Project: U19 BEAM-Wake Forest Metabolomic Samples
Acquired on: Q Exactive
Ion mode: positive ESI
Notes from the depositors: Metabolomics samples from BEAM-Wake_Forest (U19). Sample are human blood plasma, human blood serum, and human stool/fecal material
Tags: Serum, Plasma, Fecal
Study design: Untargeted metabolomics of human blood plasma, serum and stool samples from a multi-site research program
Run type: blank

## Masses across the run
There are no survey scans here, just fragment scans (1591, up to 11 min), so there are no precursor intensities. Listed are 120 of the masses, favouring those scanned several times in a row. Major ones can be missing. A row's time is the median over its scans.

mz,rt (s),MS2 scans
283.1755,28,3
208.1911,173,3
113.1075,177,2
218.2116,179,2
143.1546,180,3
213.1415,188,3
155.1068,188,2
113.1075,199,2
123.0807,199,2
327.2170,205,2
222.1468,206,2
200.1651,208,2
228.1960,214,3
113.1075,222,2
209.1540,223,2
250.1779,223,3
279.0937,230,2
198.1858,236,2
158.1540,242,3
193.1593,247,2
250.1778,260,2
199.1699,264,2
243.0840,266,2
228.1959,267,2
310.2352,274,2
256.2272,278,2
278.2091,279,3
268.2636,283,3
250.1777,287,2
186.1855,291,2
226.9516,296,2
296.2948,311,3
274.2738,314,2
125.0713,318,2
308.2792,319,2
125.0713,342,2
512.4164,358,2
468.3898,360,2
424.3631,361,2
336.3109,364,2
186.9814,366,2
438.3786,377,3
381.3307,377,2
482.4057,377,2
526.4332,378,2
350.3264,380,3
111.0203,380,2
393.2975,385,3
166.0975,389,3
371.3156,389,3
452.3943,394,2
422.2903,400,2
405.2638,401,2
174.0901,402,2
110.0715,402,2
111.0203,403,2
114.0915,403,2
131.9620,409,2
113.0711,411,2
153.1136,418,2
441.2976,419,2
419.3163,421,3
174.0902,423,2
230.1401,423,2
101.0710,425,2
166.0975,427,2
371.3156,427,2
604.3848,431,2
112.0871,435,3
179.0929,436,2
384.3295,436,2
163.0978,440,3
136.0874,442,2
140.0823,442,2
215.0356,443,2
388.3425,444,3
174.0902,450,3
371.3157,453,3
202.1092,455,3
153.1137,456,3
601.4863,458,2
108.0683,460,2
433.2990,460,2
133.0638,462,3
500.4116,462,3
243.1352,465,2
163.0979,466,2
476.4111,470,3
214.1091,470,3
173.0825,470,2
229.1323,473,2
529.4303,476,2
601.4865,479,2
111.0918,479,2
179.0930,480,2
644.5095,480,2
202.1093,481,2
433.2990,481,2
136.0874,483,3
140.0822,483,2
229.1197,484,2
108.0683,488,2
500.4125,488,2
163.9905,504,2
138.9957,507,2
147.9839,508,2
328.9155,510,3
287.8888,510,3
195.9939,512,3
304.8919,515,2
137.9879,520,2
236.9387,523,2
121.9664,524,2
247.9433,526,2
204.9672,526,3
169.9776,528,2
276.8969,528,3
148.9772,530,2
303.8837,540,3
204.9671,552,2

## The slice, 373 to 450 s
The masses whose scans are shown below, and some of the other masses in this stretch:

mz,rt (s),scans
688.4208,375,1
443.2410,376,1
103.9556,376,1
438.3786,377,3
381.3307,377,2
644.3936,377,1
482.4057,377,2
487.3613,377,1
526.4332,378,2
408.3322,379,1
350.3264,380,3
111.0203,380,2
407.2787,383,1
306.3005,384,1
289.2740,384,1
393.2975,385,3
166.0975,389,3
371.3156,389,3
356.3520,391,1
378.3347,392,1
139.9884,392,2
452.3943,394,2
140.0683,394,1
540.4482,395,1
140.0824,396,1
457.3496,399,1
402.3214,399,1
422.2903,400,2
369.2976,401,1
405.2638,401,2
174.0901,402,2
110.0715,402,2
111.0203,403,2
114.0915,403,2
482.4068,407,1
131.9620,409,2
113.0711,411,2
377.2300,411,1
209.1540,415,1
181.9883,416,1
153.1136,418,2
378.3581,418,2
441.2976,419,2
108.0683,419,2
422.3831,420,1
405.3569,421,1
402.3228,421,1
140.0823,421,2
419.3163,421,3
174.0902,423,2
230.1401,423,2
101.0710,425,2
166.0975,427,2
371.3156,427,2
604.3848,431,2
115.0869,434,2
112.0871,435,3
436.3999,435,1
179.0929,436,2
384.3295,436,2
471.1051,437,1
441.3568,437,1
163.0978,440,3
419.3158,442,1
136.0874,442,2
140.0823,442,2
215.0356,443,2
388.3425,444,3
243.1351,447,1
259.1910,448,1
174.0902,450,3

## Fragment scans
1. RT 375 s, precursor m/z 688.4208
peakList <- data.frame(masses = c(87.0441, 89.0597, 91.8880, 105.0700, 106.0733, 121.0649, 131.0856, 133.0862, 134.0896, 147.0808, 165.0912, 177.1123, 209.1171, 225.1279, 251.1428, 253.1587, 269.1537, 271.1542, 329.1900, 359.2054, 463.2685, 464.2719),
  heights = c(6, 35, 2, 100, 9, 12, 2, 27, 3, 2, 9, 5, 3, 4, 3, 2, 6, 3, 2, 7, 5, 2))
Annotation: Fragments with one fitting formula: 133.0862 C6H13O3+, 121.0649 C8H9O+, 105.0700 C8H9+, 89.0597 C4H9O2+, 87.0441 C4H7O2+. Possible markers: 133.0862 (polyethylene glycol unit), 89.0597 (polyethylene glycol unit). No formula scored well. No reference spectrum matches.

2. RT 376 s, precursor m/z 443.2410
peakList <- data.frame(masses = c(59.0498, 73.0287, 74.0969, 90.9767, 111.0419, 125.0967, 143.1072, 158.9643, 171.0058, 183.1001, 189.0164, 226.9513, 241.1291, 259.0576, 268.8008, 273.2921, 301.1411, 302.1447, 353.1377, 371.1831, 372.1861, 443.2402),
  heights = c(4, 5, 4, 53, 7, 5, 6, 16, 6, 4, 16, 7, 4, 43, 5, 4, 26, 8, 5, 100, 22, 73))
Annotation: C24H36NaO6+; most likely C24H36O6 as [M+Na]+. No structure assigned.
Annotated peaks: 59.0498: C3H7O+ | 73.0287: C3H5O2+ | 111.0419: C4H8NaO2+ | 125.0967: C8H13O+ | 143.1072: C8H15O2+ | 189.0164: C8H6NaO4+ | 259.0576: C12H12NaO5+ loss of C12H24O | 301.1411: C16H22NaO4+ loss of C8H14O2 | 371.1831: C20H28NaO5+ loss of C4H8O | 443.2402: precursor

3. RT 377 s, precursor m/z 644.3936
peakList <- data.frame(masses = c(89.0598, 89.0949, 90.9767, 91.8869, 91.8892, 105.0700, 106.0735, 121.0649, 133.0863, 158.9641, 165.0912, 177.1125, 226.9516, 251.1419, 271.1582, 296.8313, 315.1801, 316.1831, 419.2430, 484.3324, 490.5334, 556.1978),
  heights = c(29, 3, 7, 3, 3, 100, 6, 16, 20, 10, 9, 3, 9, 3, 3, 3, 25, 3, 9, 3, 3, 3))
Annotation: Fragments with one fitting formula: 133.0863 C6H13O3+, 121.0649 C8H9O+, 105.0700 C8H9+, 89.0598 C4H9O2+. Possible markers: 133.0863 (polyethylene glycol unit), 89.0598 (polyethylene glycol unit). No formula scored well. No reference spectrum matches.

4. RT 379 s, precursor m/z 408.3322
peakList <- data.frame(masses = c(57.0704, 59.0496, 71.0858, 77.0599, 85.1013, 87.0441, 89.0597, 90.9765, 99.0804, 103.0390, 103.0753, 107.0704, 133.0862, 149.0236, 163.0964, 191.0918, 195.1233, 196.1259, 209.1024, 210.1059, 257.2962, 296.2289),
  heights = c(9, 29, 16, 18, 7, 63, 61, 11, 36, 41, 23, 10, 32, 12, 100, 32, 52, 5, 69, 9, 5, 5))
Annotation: C21H46NO6+; most likely C21H42O6 as [M+NH4]+. No structure assigned.
Annotated peaks: 57.0704: C4H9+ | 59.0496: C3H7O+ | 71.0858: C5H11+ | 77.0599: C3H9O2+ | 85.1013: C6H13+ | 87.0441: C4H7O2+ | 99.0804: C6H11O+ | 103.0390: C4H7O3+ | 103.0753: C5H11O2+ | 107.0704: C4H11O3+ | 163.0964: C7H15O4+ | 191.0918: C8H15O5+ | 195.1233: C8H19O5+ | 209.1024: C8H17O6+ loss of C13H29N

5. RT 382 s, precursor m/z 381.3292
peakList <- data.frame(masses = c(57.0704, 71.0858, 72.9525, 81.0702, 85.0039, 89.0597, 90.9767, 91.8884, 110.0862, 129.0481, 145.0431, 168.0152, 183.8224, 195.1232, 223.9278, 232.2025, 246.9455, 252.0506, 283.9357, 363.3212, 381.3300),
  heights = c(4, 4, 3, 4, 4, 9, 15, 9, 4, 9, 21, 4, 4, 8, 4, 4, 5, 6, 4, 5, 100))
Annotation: Fragments with one fitting formula: 89.0597 C4H9O2+, 81.0702 C6H9+, 71.0858 C5H11+, 57.0704 C4H9+. Possible markers: 89.0597 (polyethylene glycol unit). No formula scored well. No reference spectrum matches.

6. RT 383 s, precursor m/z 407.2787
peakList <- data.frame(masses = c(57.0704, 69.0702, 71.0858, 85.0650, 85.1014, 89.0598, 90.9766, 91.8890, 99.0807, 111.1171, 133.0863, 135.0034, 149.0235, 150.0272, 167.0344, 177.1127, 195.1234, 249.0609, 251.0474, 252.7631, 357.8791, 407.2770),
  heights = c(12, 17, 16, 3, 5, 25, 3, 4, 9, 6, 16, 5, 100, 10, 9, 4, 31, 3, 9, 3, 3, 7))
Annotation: C24H39O5+; most likely C24H38O5 as [M+H]+. No structure assigned.
Annotated peaks: 57.0704: C4H9+ | 69.0702: C5H9+ | 71.0858: C5H11+ | 85.1014: C6H13+ | 99.0807: C6H11O+ | 111.1171: C8H15+ | 149.0235: C8H5O3+ | 167.0344: C8H7O4+ | 195.1234: C8H19O5+ | 407.2770: precursor

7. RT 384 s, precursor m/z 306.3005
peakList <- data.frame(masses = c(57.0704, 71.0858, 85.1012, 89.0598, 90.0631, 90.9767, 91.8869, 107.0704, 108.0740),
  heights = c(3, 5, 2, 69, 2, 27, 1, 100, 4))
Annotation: [M+NH4]+ of C17H36O3; a weak lead is 2-(2-tridecoxyethoxy)ethanol, CCCCCCCCCCCCCOCCOCCO or something close to it.
Annotated peaks: 71.0858: C5H11+ | 107.0704: C4H11O3+ loss of C13H29N

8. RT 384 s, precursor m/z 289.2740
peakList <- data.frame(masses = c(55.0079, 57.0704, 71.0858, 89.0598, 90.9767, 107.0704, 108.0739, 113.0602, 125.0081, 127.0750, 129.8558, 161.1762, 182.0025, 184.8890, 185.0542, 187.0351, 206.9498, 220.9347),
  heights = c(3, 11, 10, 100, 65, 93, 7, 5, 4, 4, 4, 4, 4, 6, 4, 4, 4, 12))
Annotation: Appears at about the same time as scan 7, and together they fit one molecule, C17H36O3, as [M+NH4]+ there and [M+H]+ here. The ion is then C17H37O3+.
Structure candidates for C17H36O3 [M+H]+, most likely first: 2-(2-tridecoxyethoxy)ethanol, CCCCCCCCCCCCCOCCOCCO (27%) | 2-[2-(11-methyldodecoxy)ethoxy]ethanol, CC(C)CCCCCCCCCCOCCOCCO (4%) | other (69%)
Annotated peaks: 57.0704: C4H9+ | 71.0858: C5H11+ | 107.0704: C4H11O3+ loss of C13H26

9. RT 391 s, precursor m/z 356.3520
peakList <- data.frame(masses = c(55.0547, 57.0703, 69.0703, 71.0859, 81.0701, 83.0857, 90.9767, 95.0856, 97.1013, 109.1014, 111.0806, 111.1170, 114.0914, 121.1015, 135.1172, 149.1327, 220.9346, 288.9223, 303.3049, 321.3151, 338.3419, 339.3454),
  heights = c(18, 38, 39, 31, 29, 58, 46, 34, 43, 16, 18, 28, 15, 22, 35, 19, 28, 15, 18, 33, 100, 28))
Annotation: C22H46NO2+; most likely C22H45NO2 as [M+H]+. No structure assigned. Likely class: Fatty Acyls.
Annotated peaks: 55.0547: C4H7+ | 57.0703: C4H9+ | 69.0703: C5H9+ | 71.0859: C5H11+ | 81.0701: C6H9+ | 83.0857: C6H11+ | 95.0856: C7H11+ | 97.1013: C7H13+ | 109.1014: C8H13+ | 111.0806: C7H11O+ | 111.1170: C8H15+ | 114.0914: C6H12NO+ | 121.1015: C9H13+ | 135.1172: C10H15+ | 149.1327: C11H17+ | 303.3049: C22H39+ loss of 2 H2O + NH3 | 321.3151: C22H41O+ loss of H2O + NH3 | 338.3419: C22H44NO+ loss of H2O

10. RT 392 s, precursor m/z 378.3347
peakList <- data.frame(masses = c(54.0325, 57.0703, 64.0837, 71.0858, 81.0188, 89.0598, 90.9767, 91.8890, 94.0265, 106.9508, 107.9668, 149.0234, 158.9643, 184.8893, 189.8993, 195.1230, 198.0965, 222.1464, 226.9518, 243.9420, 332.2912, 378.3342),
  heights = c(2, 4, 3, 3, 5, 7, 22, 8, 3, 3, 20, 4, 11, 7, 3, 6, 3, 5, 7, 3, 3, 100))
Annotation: Appears at about the same time as scan 9, and the two masses fit one molecule, C22H45NO2, as [M+H]+ there and [M+Na]+ here. The ion is then C22H45NNaO2+.

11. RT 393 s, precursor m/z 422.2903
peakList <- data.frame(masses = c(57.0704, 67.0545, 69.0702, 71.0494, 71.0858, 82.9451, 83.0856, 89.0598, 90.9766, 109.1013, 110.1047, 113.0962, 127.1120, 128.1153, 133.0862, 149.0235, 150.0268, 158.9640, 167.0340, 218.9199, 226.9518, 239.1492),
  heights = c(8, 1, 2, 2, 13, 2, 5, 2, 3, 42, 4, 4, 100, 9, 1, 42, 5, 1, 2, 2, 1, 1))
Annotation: C24H40NO5+; most likely C24H36O5 as [M+NH4]+. No structure assigned.
Structure candidates for C24H36O5 [M+NH4]+, most likely first: CCCCC(CC)COC(=O)c1ccccc1C(=O)OCC(CC)CCC(C)=O (in silico) (11%) | other (89%)
Annotated peaks: 57.0704: C4H9+ | 71.0858: C5H11+ | 83.0856: C6H11+ | 109.1013: C8H13+ | 113.0962: C7H13O+ | 127.1120: C8H15O+ | 149.0235: C8H5O3+

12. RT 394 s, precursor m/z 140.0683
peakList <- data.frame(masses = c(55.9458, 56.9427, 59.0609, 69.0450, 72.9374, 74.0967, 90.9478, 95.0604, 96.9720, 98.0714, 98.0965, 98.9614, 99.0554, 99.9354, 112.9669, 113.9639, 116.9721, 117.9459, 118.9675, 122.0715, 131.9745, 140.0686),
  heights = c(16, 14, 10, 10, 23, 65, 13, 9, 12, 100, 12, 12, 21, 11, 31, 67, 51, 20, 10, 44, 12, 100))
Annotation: Fragments with one fitting formula: 99.0554 C4H7N2O+, 98.0714 C4H8N3+, 95.0604 C5H7N2+, 69.0450 C3H5N2+, 59.0609 C2H7N2+. No formula scored well. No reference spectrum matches.

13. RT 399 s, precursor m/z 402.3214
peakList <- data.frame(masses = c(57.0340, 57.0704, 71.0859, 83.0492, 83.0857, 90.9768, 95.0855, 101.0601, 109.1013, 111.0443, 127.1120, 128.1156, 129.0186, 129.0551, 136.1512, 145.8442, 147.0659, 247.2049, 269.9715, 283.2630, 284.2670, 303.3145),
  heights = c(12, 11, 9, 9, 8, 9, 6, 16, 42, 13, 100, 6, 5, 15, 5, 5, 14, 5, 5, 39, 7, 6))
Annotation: C22H44NO5+; most likely C22H40O5 as [M+NH4]+. No structure assigned.
Annotated peaks: 57.0340: C3H5O+ | 57.0704: C4H9+ | 71.0859: C5H11+ | 83.0492: C5H7O+ | 83.0857: C6H11+ | 95.0855: C7H11+ | 101.0601: C5H9O2+ | 109.1013: C8H13+ | 111.0443: C6H7O2+ | 127.1120: C8H15O+ | 129.0186: C5H5O4+ | 129.0551: C6H9O3+ | 147.0659: C6H11O4+ | 283.2630: C18H35O2+ loss of C4H9NO3

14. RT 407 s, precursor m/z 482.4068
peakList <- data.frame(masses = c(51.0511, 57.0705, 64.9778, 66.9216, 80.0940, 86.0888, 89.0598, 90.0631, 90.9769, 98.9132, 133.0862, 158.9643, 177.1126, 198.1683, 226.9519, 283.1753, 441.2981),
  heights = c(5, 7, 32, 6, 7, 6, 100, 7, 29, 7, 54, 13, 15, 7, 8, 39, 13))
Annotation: C25H56NO7+; most likely C25H52O7 as [M+NH4]+. No structure assigned.
Structure candidates for C25H52O7 [M+NH4]+, most likely first: CCCCCCCCCCCCCOCCOCCOCCOCCOCCOCCO (18%) | CCCCCCCCCCCC(C)OCCOCCOCCOCCOCCOCCO (in silico) (9%) | other (73%)
Annotated peaks: 57.0705: C4H9+ | 283.1753: C12H27O7+ loss of C13H29N

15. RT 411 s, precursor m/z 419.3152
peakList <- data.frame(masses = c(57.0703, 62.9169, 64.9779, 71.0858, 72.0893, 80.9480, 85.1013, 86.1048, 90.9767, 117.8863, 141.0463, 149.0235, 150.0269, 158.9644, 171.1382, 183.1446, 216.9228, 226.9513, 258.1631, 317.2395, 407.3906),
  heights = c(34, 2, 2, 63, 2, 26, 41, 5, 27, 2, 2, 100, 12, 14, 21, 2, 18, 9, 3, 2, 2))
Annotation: Best ion formula, uncertain: C24H44NaO4+. This ion alone may not settle the call.

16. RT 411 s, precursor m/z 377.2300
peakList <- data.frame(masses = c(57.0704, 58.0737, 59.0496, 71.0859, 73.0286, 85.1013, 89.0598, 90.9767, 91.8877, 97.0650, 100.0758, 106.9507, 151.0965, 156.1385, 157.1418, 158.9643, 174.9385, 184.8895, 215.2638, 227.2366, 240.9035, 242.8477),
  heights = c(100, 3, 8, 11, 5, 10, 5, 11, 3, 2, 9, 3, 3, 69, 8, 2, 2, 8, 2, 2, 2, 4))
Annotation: Fragments with one fitting formula: 156.1385 C9H18NO+, 100.0758 C5H10NO+, 89.0598 C4H9O2+, 85.1013 C6H13+, 73.0286 C3H5O2+, 71.0859 C5H11+, 59.0496 C3H7O+, 57.0704 C4H9+. No formula scored well. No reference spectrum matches.

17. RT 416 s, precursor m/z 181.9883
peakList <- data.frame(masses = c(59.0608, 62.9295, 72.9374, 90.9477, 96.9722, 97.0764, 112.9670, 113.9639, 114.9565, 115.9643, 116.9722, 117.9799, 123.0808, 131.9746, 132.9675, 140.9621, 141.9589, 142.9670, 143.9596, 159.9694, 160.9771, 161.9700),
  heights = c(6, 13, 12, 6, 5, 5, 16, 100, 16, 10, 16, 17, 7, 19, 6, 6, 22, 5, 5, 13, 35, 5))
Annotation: Reads as inorganic or metal-containing ion.

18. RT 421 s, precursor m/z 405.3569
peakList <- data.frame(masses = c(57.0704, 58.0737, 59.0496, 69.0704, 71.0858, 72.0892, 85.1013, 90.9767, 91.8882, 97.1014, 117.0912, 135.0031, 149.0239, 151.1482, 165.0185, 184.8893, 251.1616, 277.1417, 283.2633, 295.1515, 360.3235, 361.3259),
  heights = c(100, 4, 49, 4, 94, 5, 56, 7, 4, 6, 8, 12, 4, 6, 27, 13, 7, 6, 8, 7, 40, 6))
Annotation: Best ion formula, uncertain: C23H49O5+.
Annotated peaks: 57.0704: C4H9+ | 59.0496: C3H7O+ | 69.0704: C5H9+ | 71.0858: C5H11+ | 85.1013: C6H13+ | 97.1014: C7H13+ | 117.0912: C6H13O2+ | 151.1482: C11H19+

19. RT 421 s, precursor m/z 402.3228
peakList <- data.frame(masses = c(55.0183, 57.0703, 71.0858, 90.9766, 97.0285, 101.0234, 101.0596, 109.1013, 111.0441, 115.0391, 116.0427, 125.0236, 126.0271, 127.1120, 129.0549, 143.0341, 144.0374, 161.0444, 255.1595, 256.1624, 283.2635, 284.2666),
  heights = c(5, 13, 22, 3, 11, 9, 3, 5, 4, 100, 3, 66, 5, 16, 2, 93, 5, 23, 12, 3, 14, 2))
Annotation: Fragments with one fitting formula: 143.0341 C6H7O4+, 127.1120 C8H15O+, 125.0236 C6H5O3+, 115.0391 C5H7O3+, 101.0234 C4H5O3+, 97.0285 C5H5O2+, 71.0858 C5H11+, 57.0703 C4H9+, 55.0183 C3H3O+. No formula scored well. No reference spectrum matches.

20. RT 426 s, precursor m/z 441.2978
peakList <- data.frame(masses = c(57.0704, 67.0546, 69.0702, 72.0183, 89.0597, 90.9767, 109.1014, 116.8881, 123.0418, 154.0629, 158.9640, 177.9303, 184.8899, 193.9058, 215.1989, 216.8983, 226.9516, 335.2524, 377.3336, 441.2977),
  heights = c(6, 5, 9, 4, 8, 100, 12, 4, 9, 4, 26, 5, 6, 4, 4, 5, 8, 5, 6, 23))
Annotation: Best ion formula, uncertain: C26H42NaO4+. This ion alone may not settle the call. Much of the strong signal is not assigned to this ion.

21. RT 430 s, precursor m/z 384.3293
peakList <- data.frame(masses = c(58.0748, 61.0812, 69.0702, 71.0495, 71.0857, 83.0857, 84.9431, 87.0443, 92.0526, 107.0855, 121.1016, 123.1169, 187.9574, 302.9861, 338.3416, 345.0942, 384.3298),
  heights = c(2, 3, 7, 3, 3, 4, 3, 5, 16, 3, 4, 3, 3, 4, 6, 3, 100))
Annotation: Fragments with one fitting formula: 123.1169 C9H15+, 121.1016 C9H13+, 107.0855 C8H11+, 87.0443 C4H7O2+, 83.0857 C6H11+, 71.0857 C5H11+, 71.0495 C4H7O+, 69.0702 C5H9+. Formula candidates: C23H46NOS+, score 0.44. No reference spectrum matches.

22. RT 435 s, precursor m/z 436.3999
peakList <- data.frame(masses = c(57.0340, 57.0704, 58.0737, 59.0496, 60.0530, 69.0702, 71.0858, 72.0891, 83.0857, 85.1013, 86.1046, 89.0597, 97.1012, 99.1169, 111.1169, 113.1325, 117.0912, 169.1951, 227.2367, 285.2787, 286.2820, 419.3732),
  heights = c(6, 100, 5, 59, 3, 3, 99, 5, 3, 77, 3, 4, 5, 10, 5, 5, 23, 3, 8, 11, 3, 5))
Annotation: [M+NH4]+ of C24H50O5; a weak lead is CCCCCCCCCCCCOCC(C)OCC(C)OCC(C)OCC(C)O or something close to it. Likely class: Organooxygen compounds.
Annotated peaks: 57.0340: C3H5O+ | 57.0704: C4H9+ | 59.0496: C3H7O+ | 71.0858: C5H11+ | 85.1013: C6H13+ | 97.1012: C7H13+ | 99.1169: C7H15+ | 111.1169: C8H15+ | 113.1325: C8H17+ | 117.0912: C6H13O2+ | 227.2367: C15H31O+ | 419.3732: C24H51O5+ loss of NH3

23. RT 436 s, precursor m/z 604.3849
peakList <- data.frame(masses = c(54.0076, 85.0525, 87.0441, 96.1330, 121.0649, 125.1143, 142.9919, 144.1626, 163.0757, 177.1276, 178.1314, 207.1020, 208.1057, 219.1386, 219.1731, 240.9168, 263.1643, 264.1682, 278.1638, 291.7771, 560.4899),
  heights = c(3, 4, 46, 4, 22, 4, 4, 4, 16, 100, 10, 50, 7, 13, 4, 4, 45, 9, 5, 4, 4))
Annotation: Tentatively Cc1cc(CCC(=O)OCCOCCOCCOC(=O)CCc2cc(C)c(O)c(C(C)(C)C)c2)cc(C(C)(C)C)c1O (C34H50O8, [M+NH4]+).
Structure candidates for C34H50O8 [M+NH4]+, most likely first: Cc1cc(CCC(=O)OCCOCCOCCOC(=O)CCc2cc(C)c(O)c(C(C)(C)C)c2)cc(C(C)(C)C)c1O (56%) | other (44%)
Annotated peaks: 87.0441: C4H7O2+ | 121.0649: C8H9O+ | 163.0757: C10H11O2+ | 177.1276: C12H17O+ | 207.1020: C12H15O3+ | 219.1386: C14H19O2+ | 263.1643: C16H23O3+

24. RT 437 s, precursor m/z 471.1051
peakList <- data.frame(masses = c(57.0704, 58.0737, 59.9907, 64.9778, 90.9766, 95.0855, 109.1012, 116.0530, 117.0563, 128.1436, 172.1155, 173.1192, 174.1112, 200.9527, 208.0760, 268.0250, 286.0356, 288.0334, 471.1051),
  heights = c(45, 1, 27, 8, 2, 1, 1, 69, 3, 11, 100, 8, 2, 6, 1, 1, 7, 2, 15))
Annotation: Reads as aluminium adduct ion (AlC17H25O12Na+).

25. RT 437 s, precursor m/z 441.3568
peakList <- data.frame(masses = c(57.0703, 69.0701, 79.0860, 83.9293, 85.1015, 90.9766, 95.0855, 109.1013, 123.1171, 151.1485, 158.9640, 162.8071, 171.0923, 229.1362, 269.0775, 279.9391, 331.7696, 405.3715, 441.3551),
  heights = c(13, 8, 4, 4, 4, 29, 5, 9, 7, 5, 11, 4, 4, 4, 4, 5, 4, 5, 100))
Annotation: Elutes with scan 22, and the two masses fit one molecule, C24H50O5, as [M+NH4]+ there and [M+Na]+ here. Going by this scan only: Fragments with one fitting formula: 171.0923 C11H11N2+, 151.1485 C11H19+, 123.1171 C9H15+, 109.1013 C8H13+, 95.0855 C7H11+, 85.1015 C6H13+, 69.0701 C5H9+, 57.0703 C4H9+. No formula scored well. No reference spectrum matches.

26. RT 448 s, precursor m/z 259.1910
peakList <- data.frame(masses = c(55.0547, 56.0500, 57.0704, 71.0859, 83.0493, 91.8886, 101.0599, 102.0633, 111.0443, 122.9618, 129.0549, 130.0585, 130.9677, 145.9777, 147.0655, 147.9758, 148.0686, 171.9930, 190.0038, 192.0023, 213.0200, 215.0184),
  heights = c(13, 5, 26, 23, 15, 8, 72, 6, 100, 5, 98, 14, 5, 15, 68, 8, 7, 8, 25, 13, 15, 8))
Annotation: [M+H]+ of C14H26O4; probably Mono(2-ethylhexyl) adipate, CCCCC(CC)COC(=O)CCCCC(=O)O or a near isomer.
Structure candidates for C14H26O4 [M+H]+, most likely first: Mono(2-ethylhexyl) adipate, CCCCC(CC)COC(=O)CCCCC(=O)O (39%) | Diisobutyl adipate, CC(C)COC(=O)CCCCC(=O)OCC(C)C (4%) | other (57%)
Annotated peaks: 55.0547: C4H7+ | 57.0704: C4H9+ | 71.0859: C5H11+ loss of C9H16O4 | 83.0493: C5H7O+ loss of C9H20O3 | 101.0599: C5H9O2+ loss of C9H18O2 | 111.0443: C6H7O2+ | 129.0549: C6H9O3+ loss of C8H18O | 147.0655: C6H11O4+ loss of C8H16

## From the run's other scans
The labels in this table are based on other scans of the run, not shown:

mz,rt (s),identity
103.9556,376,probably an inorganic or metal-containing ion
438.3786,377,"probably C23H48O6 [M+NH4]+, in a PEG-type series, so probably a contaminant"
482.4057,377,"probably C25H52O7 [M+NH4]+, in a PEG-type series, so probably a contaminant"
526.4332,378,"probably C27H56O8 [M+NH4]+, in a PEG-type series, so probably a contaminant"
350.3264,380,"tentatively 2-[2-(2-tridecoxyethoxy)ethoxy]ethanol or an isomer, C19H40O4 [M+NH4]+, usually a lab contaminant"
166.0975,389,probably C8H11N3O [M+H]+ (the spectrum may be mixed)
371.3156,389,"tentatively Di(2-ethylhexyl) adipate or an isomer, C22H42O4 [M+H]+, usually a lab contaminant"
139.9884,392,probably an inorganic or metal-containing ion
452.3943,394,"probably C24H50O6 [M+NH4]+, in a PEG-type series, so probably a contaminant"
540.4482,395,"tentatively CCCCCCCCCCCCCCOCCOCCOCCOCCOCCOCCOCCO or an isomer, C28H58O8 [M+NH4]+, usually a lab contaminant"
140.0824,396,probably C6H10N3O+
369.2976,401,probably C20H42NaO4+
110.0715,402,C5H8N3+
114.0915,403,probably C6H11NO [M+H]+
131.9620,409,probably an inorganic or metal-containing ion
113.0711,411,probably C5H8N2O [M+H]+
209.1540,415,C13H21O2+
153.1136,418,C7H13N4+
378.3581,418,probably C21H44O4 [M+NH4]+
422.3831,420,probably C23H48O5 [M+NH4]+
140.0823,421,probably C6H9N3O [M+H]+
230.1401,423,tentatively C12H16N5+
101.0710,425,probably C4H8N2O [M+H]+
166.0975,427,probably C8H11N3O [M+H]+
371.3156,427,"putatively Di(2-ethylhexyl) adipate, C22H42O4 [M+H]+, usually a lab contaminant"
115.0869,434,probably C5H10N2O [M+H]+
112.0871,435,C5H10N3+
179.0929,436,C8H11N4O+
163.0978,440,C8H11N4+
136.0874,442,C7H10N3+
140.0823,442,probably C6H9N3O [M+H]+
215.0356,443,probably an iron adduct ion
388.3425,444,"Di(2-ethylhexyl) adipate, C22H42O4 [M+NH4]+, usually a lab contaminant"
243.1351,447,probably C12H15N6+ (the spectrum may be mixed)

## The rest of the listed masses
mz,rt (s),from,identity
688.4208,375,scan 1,unassigned
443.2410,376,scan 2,probably C24H36O6 [M+Na]+
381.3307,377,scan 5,unassigned
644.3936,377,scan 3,unassigned
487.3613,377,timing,"probably [M+Na]+ of the molecule that gives 482.4057 (C25H52O7), in a PEG-type series, so probably a contaminant"
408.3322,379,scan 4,probably C21H42O6 [M+NH4]+
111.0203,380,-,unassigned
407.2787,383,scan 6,probably C24H38O5 [M+H]+
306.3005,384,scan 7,"tentatively 2-(2-tridecoxyethoxy)ethanol or an isomer, C17H36O3 [M+NH4]+, usually a lab contaminant"
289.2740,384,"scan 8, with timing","probably [M+H]+ of the molecule that gives 306.3005 (tentatively 2-(2-tridecoxyethoxy)ethanol or an isomer), usually a lab contaminant"
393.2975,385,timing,"probably [M+Na]+ of the molecule that gives 371.3156 (tentatively Di(2-ethylhexyl) adipate or an isomer), usually a lab contaminant"
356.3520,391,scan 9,probably C22H45NO2 [M+H]+
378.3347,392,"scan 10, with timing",probably [M+Na]+ of the molecule that gives 356.3520 (C22H45NO2)
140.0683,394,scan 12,unassigned
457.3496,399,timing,"probably [M+Na]+ of the molecule that gives 452.3943 (C24H50O6), in a PEG-type series, so probably a contaminant"
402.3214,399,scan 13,probably C22H40O5 [M+NH4]+
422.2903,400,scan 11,probably C24H36O5 [M+NH4]+
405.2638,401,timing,probably [M+H]+ of the molecule that gives 422.2903 (C24H36O5)
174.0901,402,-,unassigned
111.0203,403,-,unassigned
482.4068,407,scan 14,probably C25H52O7 [M+NH4]+
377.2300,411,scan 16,unassigned
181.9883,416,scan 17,probably an inorganic or metal-containing ion
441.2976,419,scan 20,tentatively C26H42NaO4+ (the spectrum may be mixed)
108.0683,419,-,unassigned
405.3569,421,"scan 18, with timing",probably [M+H]+ of the molecule that gives 422.3831 (C23H48O5)
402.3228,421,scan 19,unassigned
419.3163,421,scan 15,tentatively C24H44NaO4+
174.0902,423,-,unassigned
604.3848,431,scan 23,"tentatively Cc1cc(CCC(=O)OCCOCCOCCOC(=O)CCc2cc(C)c(O)c(C(C)(C)C)c2)cc(C(C)(C)C)c1O, C34H50O8 [M+NH4]+, usually a lab contaminant"
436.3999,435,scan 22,"tentatively CCCCCCCCCCCCOCC(C)OCC(C)OCC(C)OCC(C)O or an isomer, C24H50O5 [M+NH4]+, usually a lab contaminant"
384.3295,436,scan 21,unassigned
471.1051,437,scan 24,probably an aluminium adduct ion
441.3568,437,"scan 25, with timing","probably [M+Na]+ of the molecule that gives 436.3999 (tentatively CCCCCCCCCCCCOCC(C)OCC(C)OCC(C)OCC(C)O or an isomer), usually a lab contaminant"
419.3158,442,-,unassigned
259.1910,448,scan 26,"likely Mono(2-ethylhexyl) adipate or an isomer, C14H26O4 [M+H]+, usually a lab contaminant"
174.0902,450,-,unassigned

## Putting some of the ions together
- At 377 s, 2 masses probably come from one molecule, C25H52O7, in a PEG-type series, so probably a contaminant: 482.4057 [M+NH4]+ and 487.3613 [M+Na]+.
- At 384 s, 2 masses probably come from one molecule, tentatively 2-(2-tridecoxyethoxy)ethanol or an isomer (C17H36O3), usually a lab contaminant: 306.3005 [M+NH4]+ and 289.2740 [M+H]+.
- At 389 s, 2 masses probably come from one molecule, tentatively Di(2-ethylhexyl) adipate or an isomer (C22H42O4), usually a lab contaminant: 371.3156 [M+H]+ and 393.2975 [M+Na]+.
- At 391 s, 2 masses probably come from one molecule, C22H45NO2: 356.3520 [M+H]+ and 378.3347 [M+Na]+.
- At 394 s, 2 masses probably come from one molecule, C24H50O6, in a PEG-type series, so probably a contaminant: 452.3943 [M+NH4]+ and 457.3496 [M+Na]+.
- At 400 s, 2 masses probably come from one molecule, C24H36O5: 422.2903 [M+NH4]+ and 405.2638 [M+H]+.
- At 420 s, 2 masses probably come from one molecule, C23H48O5: 422.3831 [M+NH4]+ and 405.3569 [M+H]+.
- At 435 s, 2 masses probably come from one molecule, tentatively CCCCCCCCCCCCOCC(C)OCC(C)OCC(C)OCC(C)O or an isomer (C24H50O5), usually a lab contaminant: 436.3999 [M+NH4]+ and 441.3568 [M+Na]+.